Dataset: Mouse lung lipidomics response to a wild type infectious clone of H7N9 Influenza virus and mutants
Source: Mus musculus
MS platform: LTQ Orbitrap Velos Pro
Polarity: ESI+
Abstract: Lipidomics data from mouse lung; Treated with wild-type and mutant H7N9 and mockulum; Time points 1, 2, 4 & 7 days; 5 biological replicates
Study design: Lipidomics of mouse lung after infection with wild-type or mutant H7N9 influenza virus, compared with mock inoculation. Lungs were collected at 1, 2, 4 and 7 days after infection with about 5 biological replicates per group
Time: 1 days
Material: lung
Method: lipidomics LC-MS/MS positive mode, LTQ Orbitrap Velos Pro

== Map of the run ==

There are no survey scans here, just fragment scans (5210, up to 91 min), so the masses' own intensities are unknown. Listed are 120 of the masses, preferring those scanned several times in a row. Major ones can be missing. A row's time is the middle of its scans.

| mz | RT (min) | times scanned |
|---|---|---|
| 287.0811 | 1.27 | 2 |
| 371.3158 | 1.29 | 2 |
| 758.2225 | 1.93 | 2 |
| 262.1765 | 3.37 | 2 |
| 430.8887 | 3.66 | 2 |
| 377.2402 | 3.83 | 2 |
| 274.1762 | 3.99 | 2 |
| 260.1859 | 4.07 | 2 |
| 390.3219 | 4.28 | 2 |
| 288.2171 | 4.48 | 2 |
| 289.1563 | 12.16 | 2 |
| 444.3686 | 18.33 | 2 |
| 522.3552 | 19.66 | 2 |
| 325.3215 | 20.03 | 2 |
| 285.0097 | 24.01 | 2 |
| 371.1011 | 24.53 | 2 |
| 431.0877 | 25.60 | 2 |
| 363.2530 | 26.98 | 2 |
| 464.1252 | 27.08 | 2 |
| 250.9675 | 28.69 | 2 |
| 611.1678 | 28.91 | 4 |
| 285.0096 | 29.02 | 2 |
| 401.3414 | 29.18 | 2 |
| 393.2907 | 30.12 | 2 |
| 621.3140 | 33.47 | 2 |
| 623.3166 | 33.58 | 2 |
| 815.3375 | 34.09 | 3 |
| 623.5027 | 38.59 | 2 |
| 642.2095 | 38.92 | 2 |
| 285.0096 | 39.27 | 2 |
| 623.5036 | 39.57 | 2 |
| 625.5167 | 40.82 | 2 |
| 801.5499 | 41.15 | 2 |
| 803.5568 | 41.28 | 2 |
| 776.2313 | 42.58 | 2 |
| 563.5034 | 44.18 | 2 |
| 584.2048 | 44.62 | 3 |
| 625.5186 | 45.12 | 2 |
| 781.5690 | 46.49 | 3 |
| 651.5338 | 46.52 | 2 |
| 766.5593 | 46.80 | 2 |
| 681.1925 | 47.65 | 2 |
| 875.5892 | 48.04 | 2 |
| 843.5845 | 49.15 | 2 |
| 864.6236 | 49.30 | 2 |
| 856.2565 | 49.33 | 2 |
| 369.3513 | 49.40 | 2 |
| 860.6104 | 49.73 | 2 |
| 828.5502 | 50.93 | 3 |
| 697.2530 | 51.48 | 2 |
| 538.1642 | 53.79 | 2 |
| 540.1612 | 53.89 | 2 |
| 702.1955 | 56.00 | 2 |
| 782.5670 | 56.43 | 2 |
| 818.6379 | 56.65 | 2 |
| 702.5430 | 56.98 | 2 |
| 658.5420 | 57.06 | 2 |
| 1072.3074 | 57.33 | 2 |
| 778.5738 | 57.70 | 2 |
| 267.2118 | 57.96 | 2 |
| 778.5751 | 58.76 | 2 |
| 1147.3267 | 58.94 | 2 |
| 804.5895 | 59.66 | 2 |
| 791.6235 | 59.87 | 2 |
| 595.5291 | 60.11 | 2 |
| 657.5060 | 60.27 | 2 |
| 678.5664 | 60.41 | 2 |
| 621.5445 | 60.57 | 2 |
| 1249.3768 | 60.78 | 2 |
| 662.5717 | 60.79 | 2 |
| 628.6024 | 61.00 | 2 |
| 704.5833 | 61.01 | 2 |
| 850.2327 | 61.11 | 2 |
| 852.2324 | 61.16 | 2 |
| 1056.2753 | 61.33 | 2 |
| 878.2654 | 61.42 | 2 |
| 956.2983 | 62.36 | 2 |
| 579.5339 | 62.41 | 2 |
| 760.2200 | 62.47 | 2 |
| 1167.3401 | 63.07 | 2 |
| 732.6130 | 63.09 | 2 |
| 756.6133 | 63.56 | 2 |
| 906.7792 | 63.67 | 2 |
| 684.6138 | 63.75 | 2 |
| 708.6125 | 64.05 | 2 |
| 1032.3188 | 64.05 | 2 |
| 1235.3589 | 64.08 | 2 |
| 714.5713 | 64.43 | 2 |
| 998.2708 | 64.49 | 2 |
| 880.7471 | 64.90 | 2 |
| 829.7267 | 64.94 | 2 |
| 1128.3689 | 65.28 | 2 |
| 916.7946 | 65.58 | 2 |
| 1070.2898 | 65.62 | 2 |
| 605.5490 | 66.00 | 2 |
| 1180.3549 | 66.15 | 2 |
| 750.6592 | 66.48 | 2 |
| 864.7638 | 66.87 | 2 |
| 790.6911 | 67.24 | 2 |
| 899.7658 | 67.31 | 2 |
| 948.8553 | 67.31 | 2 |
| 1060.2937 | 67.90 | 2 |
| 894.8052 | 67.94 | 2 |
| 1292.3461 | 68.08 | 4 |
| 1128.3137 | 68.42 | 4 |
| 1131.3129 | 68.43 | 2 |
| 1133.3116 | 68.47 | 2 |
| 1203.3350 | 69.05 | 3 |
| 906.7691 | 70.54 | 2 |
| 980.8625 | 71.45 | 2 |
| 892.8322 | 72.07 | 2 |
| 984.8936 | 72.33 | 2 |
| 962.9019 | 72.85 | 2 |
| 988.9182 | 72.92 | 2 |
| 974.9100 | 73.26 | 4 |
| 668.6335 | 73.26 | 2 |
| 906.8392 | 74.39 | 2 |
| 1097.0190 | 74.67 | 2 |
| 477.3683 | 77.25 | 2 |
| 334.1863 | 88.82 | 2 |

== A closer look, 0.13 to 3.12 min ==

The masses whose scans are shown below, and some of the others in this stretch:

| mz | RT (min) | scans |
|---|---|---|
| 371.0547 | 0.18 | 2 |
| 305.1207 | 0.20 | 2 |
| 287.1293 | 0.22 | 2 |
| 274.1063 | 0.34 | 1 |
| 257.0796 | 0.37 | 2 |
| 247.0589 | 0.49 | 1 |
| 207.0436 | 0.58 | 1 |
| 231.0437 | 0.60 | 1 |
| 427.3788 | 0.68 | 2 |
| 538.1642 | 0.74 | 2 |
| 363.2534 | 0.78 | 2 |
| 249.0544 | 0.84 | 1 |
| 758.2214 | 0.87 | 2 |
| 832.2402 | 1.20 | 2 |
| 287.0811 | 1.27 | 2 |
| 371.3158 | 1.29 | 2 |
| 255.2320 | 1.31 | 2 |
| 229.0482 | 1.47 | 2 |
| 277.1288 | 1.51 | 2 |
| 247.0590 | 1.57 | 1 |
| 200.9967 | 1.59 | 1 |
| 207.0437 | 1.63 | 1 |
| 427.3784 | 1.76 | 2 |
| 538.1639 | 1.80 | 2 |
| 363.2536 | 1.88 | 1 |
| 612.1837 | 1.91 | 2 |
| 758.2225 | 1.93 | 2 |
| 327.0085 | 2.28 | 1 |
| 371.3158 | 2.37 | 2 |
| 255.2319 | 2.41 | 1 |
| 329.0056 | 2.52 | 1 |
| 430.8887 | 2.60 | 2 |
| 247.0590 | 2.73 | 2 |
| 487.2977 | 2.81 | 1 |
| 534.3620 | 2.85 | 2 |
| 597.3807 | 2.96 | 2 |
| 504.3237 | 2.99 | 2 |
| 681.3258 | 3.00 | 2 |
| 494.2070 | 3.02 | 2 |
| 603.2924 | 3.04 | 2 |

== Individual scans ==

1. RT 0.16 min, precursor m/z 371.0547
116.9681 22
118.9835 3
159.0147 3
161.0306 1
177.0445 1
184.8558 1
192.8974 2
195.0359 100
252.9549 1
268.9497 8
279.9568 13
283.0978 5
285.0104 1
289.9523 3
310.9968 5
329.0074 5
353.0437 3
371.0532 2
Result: Likely metal adduct ion.

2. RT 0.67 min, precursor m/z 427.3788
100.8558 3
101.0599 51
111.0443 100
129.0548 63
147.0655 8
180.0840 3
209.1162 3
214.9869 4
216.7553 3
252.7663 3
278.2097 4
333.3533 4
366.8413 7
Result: Ion C26H51O4+, likely [M+H]+ of C26H50O4; structure open. Class: Fatty Acyls.
Ranked candidates for C26H50O4 [M+H]+: bis(8-methylnonyl) hexanedioate, CC(C)CCCCCCCOC(=O)CCCCC(=O)OCCCCCCCC(C)C 0.21; didecyl hexanedioate, CCCCCCCCCCOC(=O)CCCCC(=O)OCCCCCCCCCC 0.08; bis(5-methyl-2-propan-2-ylhexyl) hexanedioate, CC(C)CCC(COC(=O)CCCCC(=O)OCC(CCC(C)C)C(C)C)C(C)C 0.03; not listed 0.68
Assigned peaks: 101.0599 C5H9O2+; 111.0443 C6H7O2+; 129.0548 C6H9O3+; 147.0655 C6H11O4+

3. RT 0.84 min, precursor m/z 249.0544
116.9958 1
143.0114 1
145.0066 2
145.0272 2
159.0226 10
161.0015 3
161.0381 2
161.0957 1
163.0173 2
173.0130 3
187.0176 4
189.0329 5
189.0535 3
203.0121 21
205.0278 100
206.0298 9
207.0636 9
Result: Neutral losses: C2H6O to 203.0121. Tentative formulas, best first: C8H13N2O5S+ 0.12. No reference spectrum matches.

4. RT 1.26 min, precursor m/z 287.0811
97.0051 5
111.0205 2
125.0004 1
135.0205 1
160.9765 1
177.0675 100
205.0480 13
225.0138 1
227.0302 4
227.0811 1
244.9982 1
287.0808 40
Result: Tentative formulas, best first: C9H21O6P2+ 0.40. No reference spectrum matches.

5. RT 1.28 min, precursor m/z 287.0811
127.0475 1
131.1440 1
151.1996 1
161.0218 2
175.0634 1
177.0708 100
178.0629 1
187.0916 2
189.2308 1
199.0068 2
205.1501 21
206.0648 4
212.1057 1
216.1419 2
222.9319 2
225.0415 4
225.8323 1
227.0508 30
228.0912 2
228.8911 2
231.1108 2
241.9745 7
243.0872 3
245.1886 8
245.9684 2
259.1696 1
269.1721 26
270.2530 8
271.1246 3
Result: Ion formula probably C9H21O6P2+. Much of the strong signal is not assigned to this ion.

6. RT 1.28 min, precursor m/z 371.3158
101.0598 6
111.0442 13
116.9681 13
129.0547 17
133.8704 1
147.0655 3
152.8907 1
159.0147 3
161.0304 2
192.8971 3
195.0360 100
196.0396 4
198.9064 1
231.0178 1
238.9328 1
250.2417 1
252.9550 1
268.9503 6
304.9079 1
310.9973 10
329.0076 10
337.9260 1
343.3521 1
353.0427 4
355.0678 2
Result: Composition C22H43O4+; not identified further. Much of the strong signal is not assigned to this ion.

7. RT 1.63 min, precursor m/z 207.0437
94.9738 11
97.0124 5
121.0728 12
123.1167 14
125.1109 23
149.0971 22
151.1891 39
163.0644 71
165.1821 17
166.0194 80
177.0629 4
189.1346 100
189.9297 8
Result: No confident formula. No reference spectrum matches.

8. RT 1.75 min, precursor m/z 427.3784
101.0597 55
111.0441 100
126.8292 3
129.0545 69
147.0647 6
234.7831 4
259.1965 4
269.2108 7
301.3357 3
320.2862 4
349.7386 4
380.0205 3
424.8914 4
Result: Ion C26H51O4+, likely [M+H]+ of C26H50O4; structure open. Class: Fatty Acyls.
Ranked candidates for C26H50O4 [M+H]+: bis(8-methylnonyl) hexanedioate, CC(C)CCCCCCCOC(=O)CCCCC(=O)OCCCCCCCC(C)C 0.21; didecyl hexanedioate, CCCCCCCCCCOC(=O)CCCCC(=O)OCCCCCCCCCC 0.08; bis(5-methyl-2-propan-2-ylhexyl) hexanedioate, CC(C)CCC(COC(=O)CCCCC(=O)OCC(CCC(C)C)C(C)C)C(C)C 0.03; not listed 0.68
Assigned peaks: 101.0597 C5H9O2+; 111.0441 C6H7O2+; 129.0545 C6H9O3+; 147.0647 C6H11O4+; 269.2108 C16H29O3+ (loss of C10H22O)

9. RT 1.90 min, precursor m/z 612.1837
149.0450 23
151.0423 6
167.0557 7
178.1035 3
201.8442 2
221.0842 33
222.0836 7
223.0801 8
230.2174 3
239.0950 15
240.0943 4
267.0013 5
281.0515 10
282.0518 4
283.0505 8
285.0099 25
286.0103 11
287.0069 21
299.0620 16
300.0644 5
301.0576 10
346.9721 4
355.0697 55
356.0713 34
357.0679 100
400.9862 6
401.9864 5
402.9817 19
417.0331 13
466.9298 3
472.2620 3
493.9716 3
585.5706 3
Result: Likely siloxane background ion. A better scan would help confirm this.

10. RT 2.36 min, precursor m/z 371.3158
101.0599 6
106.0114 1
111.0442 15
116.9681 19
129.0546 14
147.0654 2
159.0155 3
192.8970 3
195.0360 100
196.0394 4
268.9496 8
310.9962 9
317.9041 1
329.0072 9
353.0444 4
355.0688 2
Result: Composition C22H43O4+; not identified further. Much of the strong signal is not assigned to this ion.

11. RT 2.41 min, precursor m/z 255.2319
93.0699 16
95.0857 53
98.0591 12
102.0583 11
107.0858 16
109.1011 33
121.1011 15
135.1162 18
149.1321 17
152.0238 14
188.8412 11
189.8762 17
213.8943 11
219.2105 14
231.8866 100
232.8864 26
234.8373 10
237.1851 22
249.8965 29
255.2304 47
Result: Neutral losses: 2 H2O to 219.2105. Low-mass fragments fit 109.1011 C8H13+, 95.0857 C7H11+. No confident formula. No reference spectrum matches.

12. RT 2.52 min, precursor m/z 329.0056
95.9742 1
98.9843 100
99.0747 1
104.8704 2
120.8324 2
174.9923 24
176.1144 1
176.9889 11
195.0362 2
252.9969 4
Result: Ion formula probably C9H19Cl3O4P+. What was isolated is the M+2 isotope of that ion.

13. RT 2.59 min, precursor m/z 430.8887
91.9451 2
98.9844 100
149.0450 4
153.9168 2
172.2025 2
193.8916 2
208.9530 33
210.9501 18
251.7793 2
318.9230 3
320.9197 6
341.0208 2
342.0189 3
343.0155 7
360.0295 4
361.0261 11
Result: Likely inorganic or metal-containing ion.

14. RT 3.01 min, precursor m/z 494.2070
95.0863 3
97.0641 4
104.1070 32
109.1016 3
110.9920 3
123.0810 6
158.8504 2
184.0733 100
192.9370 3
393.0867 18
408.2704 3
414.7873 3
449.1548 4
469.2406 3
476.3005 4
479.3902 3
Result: Low-mass fragments fit 123.0810 C8H11O+, 104.1070 C5H14NO+. Tentative formulas, best first: C30H28N3O4+ 0.11. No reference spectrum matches.

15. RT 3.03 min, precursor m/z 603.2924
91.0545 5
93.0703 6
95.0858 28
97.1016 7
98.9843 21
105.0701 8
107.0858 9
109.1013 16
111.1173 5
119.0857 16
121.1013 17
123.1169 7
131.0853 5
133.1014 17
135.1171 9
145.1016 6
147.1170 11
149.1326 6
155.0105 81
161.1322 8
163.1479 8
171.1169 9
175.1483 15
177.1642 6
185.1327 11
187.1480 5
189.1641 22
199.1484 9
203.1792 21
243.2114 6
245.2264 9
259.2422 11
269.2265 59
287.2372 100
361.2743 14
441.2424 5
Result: Ion formula probably C29H48O11P+.
Assigned peaks: 91.0545 C7H7+; 93.0703 C7H9+; 95.0858 C7H11+; 97.1016 C7H13+; 98.9843 H4O4P+; 105.0701 C8H9+; 107.0858 C8H11+; 109.1013 C8H13+; 111.1173 C8H15+; 119.0857 C9H11+; 121.1013 C9H13+; 123.1169 C9H15+; 131.0853 C10H11+; 133.1014 C10H13+; 135.1171 C10H15+; 145.1016 C11H13+; 147.1170 C11H15+; 149.1326 C11H17+; 155.0105 C3H8O5P+; 161.1322 C12H17+; 163.1479 C12H19+; 171.1169 C13H15+; 175.1483 C13H19+; 177.1642 C13H21+; 185.1327 C14H17+; 187.1480 C14H19+; 189.1641 C14H21+; 199.1484 C15H19+; 203.1792 C15H23+; 243.2114 C18H27+; 245.2264 C18H29+; 259.2422 C19H31+; 269.2265 C20H29+; 287.2372 C20H31O+; 361.2743 C23H37O3+; 441.2424 C23H38O6P+ (loss of C6H10O5)

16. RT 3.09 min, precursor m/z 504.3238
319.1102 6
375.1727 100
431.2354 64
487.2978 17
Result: Ion formula probably C29H47NO4P+.
Ranked candidates for C29H43O4P [M+NH4]+: CC(C)(C)c1cc2c(c(C(C)(C)C)c1)OP(=O)(O)Oc1c(cc(C(C)(C)C)cc1C(C)(C)C)C2 0.29; not listed 0.71
Assigned peaks: 319.1102 C17H20O4P+ (loss of C12H27N); 375.1727 C21H28O4P+ (loss of C8H19N); 431.2354 C25H36O4P+ (loss of C4H11N); 487.2978 C29H44O4P+ (loss of NH3)

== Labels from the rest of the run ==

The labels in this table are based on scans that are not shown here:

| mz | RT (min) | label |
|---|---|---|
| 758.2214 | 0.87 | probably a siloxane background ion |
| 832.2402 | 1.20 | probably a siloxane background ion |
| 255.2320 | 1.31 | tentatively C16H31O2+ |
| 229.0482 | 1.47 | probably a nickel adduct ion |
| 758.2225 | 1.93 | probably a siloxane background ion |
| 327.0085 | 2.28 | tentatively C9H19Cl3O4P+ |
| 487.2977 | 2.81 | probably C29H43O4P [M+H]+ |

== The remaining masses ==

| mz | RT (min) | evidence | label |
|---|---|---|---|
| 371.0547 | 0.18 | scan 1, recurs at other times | probably a metal adduct ion (perhaps background, or a peak's tail) |
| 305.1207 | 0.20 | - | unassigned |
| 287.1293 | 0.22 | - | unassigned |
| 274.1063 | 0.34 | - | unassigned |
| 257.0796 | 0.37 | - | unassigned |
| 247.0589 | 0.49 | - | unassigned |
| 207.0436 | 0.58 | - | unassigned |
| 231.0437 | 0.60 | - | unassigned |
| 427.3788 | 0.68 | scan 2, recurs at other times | probably C26H50O4 [M+H]+ (perhaps background, or a peak's tail) |
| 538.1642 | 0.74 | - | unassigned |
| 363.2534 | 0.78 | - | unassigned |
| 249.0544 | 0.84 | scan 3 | unassigned |
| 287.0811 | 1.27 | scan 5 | tentatively C9H21O6P2+ (the spectrum may be mixed) |
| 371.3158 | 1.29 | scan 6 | probably C22H43O4+ (the spectrum may be mixed) |
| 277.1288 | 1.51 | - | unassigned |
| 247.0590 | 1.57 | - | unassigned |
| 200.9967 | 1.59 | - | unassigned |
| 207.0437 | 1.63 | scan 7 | unassigned |
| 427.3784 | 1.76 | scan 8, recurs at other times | probably C26H50O4 [M+H]+ (perhaps background, or a peak's tail) |
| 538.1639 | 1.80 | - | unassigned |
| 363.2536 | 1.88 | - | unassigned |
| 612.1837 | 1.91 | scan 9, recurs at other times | probably a siloxane background ion (perhaps background, or a peak's tail) |
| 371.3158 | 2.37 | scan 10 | probably C22H43O4+ (the spectrum may be mixed) |
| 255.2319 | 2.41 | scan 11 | unassigned |
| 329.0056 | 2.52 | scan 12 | perhaps an isotope peak of C9H19Cl3O4P+ |
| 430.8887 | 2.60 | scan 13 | probably an inorganic or metal-containing ion |
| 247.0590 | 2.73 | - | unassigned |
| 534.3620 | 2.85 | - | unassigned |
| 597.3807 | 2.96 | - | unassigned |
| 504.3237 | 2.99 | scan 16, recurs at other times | tentatively C29H47NO4P+ (perhaps background, or a peak's tail) |
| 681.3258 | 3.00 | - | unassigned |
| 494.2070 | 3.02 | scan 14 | unassigned |
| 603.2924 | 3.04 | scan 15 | tentatively C29H48O11P+ |